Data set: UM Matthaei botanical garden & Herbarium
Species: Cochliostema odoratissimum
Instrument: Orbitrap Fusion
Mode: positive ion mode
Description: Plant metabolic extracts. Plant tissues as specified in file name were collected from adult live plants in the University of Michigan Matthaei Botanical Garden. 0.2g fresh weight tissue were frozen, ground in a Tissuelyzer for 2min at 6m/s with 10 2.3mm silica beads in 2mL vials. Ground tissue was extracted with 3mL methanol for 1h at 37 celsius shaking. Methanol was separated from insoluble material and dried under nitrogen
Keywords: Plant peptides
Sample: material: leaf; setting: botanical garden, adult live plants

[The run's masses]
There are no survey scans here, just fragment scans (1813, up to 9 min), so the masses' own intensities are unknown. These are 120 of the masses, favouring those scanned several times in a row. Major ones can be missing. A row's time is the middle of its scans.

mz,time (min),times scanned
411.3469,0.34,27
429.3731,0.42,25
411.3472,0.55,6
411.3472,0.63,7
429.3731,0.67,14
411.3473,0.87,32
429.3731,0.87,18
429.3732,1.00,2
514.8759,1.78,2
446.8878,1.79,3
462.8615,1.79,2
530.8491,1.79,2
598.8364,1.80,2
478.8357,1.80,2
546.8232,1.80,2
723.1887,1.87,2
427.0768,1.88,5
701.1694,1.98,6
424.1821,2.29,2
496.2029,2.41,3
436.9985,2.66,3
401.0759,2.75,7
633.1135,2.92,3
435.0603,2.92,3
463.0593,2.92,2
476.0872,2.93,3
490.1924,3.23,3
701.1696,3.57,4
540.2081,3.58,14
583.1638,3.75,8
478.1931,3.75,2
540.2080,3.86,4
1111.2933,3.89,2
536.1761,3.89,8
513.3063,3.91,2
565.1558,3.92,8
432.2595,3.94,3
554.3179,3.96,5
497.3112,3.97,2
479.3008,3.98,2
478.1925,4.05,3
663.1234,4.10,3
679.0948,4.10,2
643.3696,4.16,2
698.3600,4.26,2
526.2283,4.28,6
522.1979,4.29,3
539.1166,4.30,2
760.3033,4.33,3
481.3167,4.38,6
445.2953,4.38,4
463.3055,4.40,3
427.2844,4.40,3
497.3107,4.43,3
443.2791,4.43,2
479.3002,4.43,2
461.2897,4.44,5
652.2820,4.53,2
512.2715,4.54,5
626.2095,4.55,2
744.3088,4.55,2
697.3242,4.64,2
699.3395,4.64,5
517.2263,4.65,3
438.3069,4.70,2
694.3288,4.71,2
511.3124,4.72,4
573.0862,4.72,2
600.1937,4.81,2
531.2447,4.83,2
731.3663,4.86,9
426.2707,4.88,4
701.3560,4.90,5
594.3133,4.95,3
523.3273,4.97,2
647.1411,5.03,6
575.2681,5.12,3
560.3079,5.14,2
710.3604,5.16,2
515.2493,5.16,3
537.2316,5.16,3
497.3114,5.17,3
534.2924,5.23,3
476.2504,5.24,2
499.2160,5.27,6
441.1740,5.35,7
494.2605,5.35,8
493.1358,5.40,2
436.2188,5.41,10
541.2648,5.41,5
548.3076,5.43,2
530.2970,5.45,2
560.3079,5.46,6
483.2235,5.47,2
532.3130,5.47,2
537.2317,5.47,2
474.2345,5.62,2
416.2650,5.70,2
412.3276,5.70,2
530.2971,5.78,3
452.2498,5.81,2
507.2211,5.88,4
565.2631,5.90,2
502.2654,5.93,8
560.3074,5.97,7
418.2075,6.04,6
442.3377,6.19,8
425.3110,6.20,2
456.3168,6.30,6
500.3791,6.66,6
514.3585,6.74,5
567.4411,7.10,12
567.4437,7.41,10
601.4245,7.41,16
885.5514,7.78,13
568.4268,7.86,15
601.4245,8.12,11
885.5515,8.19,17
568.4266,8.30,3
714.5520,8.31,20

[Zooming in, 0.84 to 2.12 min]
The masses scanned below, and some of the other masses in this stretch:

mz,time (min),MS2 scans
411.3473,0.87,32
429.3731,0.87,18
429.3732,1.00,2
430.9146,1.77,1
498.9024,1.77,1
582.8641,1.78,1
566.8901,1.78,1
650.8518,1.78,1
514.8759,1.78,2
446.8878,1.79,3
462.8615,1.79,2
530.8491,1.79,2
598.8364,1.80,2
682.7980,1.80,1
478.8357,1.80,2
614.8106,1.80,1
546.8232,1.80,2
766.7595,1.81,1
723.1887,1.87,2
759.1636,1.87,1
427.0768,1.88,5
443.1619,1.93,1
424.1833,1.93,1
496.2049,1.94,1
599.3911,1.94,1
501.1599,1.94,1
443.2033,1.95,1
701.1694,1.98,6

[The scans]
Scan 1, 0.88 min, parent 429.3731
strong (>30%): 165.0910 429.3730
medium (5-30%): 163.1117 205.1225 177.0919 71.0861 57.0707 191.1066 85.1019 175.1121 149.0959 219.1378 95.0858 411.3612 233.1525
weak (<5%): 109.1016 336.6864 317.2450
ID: Fragments: 165.0910 C10H13O2+, 163.1117 C11H15O+. Composition C29H49O2+; not identified further. Class: Prenol lipids.

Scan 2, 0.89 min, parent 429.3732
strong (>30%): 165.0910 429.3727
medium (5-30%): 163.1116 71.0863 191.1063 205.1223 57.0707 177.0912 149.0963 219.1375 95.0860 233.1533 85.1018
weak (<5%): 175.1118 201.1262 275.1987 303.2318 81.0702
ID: Fragments: 191.1063 C12H15O2+, 165.0910 C10H13O2+, 163.1116 C11H15O+, 71.0863 C5H11+. Composition C29H49O2+; not identified further. Class: Prenol lipids.
Chance of each structure:
Cc1c(C)c2c(c(C)c1O)C=CC(C)(CCCC(C)CCCC(C)CCCC(C)C)O2 as [M+H]+: 12%
Tocopherylquinone, CC1=C(C)C(=O)C(CCC(C)(O)CCCC(C)CCCC(C)CCCC(C)C)=C(C)C1=O as [M+H-H2O]+: 9%
Cc1c(C)c2c(c(C)c1O)CCC(C)(CCCC(C)CCCC(C)CCCC(C)(C)O)O2 as [M+H-H2O]+: 4%
13-hydroxy-alpha-tocopherol, Cc1c(C)c2c(c(C)c1O)CCC(C)(CCCC(C)CCCC(C)CCCC(C)CO)O2 as [M+H-H2O]+: 3%
something else: 72%

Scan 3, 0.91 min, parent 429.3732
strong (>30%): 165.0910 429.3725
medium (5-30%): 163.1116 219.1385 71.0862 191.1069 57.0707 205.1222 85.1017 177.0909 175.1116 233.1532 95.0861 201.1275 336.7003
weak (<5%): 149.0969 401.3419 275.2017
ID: Composition C29H49O2+; not identified further. Class: Prenol lipids.

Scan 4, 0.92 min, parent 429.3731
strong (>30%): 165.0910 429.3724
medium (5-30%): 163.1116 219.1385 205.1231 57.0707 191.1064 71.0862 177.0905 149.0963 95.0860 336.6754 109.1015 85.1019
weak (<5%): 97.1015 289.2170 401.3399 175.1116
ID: Composition C29H49O2+; not identified further. Class: Prenol lipids.

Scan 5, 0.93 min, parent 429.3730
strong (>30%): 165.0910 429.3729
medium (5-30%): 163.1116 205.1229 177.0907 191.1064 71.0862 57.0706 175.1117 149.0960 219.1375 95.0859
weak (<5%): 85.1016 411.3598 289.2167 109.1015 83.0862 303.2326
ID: Peaks explained: 205.1229 C13H17O2+, 165.0910 C10H13O2+, 163.1116 C11H15O+. Composition C29H49O2+; not identified further. Class: Prenol lipids.

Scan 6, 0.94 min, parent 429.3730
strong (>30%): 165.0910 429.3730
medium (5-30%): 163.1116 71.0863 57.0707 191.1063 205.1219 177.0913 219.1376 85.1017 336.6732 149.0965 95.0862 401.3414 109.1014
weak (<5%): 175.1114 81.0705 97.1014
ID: Fragment formulas: 165.0910 C10H13O2+, 163.1116 C11H15O+, 71.0863 C5H11+, 57.0707 C4H9+. Composition C29H49O2+; not identified further. Class: Prenol lipids.

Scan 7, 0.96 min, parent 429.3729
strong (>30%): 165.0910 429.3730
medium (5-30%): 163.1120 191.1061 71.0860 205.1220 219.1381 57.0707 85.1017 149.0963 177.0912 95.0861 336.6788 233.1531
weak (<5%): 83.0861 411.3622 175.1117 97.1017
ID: Fragments: 165.0910 C10H13O2+, 163.1120 C11H15O+. Composition C29H49O2+; not identified further. Class: Prenol lipids.

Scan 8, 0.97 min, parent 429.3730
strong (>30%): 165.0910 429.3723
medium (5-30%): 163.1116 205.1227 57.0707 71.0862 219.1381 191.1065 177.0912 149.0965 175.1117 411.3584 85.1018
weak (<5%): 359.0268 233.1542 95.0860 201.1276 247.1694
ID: Composition C29H49O2+; not identified further. Class: Prenol lipids.

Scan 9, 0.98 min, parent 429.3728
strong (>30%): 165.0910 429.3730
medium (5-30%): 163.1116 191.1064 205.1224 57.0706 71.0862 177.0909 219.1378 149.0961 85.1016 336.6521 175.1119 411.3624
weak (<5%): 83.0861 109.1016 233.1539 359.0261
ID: Composition C29H49O2+; not identified further. Class: Prenol lipids.

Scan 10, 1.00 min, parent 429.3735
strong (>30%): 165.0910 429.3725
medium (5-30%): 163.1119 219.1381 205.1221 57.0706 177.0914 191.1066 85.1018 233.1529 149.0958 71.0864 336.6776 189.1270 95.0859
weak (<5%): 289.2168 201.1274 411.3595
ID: Composition C29H49O2+; not identified further. Class: Prenol lipids.

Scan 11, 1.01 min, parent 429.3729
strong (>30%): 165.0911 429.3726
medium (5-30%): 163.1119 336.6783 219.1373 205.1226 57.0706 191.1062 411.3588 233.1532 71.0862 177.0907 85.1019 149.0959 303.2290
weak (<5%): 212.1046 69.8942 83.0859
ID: Fragment formulas: 219.1373 C14H19O2+, 165.0911 C10H13O2+, 163.1119 C11H15O+. Composition C29H49O2+; not identified further.

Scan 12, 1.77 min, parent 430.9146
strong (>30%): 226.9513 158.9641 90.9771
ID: Likely salt cluster ion.

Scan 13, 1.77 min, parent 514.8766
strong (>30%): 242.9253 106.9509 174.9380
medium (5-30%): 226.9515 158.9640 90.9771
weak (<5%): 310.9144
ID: Likely inorganic or metal-containing ion.

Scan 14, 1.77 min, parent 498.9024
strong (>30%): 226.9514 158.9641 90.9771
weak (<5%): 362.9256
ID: Likely salt cluster ion.

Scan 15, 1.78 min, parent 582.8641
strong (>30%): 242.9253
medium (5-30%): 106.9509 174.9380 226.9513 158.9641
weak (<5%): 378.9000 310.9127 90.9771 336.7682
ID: Likely inorganic or metal-containing ion.

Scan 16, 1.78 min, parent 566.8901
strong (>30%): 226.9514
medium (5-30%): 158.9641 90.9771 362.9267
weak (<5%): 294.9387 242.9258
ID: Likely salt cluster ion.

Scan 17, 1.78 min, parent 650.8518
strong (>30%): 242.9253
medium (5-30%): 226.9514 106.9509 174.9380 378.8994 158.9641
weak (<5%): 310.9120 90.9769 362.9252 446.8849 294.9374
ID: Likely inorganic or metal-containing ion.

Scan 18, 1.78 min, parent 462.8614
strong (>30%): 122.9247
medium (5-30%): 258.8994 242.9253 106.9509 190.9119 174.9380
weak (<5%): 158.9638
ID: Likely inorganic or metal-containing ion.

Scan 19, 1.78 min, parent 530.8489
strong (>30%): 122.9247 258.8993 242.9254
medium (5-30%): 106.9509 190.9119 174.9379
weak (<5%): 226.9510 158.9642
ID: Likely inorganic or metal-containing ion.

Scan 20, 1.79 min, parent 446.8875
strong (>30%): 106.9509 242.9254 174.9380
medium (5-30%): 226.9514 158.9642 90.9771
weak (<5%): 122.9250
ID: Likely inorganic or metal-containing ion.

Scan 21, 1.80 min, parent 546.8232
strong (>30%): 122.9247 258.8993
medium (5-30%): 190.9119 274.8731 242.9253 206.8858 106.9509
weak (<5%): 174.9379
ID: Likely inorganic or metal-containing ion.

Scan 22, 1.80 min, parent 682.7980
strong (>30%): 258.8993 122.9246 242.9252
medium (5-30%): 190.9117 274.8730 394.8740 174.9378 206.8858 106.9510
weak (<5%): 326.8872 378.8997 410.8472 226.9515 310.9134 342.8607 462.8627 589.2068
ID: Likely inorganic or metal-containing ion.

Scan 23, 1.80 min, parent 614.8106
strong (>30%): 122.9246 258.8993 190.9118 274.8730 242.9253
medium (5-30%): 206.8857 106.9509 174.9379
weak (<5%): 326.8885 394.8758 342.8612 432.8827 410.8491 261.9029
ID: Likely inorganic or metal-containing ion.

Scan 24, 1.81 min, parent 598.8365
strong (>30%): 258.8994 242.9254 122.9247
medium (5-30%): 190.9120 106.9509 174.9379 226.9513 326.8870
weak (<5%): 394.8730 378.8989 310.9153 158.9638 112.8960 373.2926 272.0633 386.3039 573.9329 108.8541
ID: Likely inorganic or metal-containing ion.

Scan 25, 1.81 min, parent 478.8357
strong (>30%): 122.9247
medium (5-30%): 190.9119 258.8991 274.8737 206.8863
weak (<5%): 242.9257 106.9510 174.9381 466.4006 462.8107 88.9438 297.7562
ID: Likely inorganic or metal-containing ion.

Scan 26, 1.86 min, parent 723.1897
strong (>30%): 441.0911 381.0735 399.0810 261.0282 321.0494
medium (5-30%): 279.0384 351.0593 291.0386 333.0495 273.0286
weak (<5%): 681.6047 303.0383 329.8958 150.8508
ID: Precursor ion composition C21H44N2O21PS+; no structure assigned.

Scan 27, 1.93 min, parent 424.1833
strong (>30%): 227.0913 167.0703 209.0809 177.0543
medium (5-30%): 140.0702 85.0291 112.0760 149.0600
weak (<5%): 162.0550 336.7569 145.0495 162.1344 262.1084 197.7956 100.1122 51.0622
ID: Ion C17H30NO11+, likely [M+NH4]+ of C17H26O11; structure open.
Chance of each structure for C17H26O11 [M+NH4]+:
COc1cc(C(O)C(O)CO)cc(OC)c1OC1OC(CO)C(O)C(O)C1O: 15%
COc1cc(C(O)C(CO)OC2OC(CO)C(O)C(O)C2O)cc(OC)c1O: 13%
COc1cc(C(OC2OC(CO)C(O)C(O)C2O)C(O)CO)cc(OC)c1O: 12%
COc1cc(C(O)C(O)COC2OC(CO)C(O)C(O)C2O)cc(OC)c1O: 3%
something else: 57%

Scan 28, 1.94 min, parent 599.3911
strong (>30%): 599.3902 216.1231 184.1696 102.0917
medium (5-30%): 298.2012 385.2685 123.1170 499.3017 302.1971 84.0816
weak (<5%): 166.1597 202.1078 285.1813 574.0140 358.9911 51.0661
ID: Fragments with one fitting formula: 166.1597 C11H20N+, 123.1170 C9H15+, 102.0917 C5H12NO+, 84.0816 C5H10N+. Ranked ion formulas (unconfirmed): C31H55N2O9+, score 0.35.

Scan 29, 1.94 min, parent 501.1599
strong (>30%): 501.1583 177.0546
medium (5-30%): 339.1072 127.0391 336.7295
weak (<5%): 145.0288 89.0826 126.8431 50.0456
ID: Mass differences fit C6H10O5 to 339.1072, C12H20O10 to 177.0546. Ion C22H29O13+, likely [M+H-H2O]+ of C22H30O14; structure open. Class: Cinnamic acids and derivatives.
Chance of each structure for C22H30O14 [M+H-H2O]+:
Sibiricose A5, COc1cc(C=CC(=O)OC2C(O)C(CO)OC2(CO)OC2OC(CO)C(O)C(O)C2O)ccc1O: 8%
Arillatose B, COc1cc(C=CC(=O)OCC2OC(OC3(CO)OC(CO)C(O)C3O)C(O)C(O)C2O)ccc1O: 6%
something else: 86%

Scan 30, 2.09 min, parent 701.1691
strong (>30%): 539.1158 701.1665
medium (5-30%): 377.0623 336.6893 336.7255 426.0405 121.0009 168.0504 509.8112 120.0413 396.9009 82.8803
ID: Mass differences fit C6H10O5 to 539.1158, C12H20O10 to 377.0623.

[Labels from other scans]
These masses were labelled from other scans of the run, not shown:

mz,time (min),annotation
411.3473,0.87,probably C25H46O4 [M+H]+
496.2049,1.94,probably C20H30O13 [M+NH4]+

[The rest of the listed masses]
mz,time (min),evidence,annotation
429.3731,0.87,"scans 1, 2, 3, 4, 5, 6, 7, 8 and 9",C29H49O2+
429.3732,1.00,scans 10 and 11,C29H49O2+
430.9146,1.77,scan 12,probably a salt cluster ion
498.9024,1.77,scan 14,probably a salt cluster ion
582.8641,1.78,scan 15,probably an inorganic or metal-containing ion
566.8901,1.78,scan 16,probably a salt cluster ion
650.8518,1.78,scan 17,probably an inorganic or metal-containing ion
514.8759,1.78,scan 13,probably an inorganic or metal-containing ion
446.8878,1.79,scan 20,probably an inorganic or metal-containing ion
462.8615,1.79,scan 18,probably an inorganic or metal-containing ion
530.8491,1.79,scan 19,probably an inorganic or metal-containing ion
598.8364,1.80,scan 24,probably an inorganic or metal-containing ion
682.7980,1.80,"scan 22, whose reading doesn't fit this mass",unlabelled
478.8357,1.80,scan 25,probably an inorganic or metal-containing ion
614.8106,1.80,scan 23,probably an inorganic or metal-containing ion
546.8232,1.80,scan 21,probably an inorganic or metal-containing ion
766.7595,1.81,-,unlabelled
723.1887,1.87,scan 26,C21H44N2O21PS+
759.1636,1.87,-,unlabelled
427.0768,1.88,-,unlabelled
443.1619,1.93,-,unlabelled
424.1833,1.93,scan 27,probably C17H26O11 [M+NH4]+
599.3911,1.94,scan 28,unlabelled
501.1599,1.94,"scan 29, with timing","probably C22H30O14 [M+H-H2O]+, though it may just be [M+Na]+ of the molecule that gives 496.2049 (C20H30O13)"
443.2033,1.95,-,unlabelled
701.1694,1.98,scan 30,unlabelled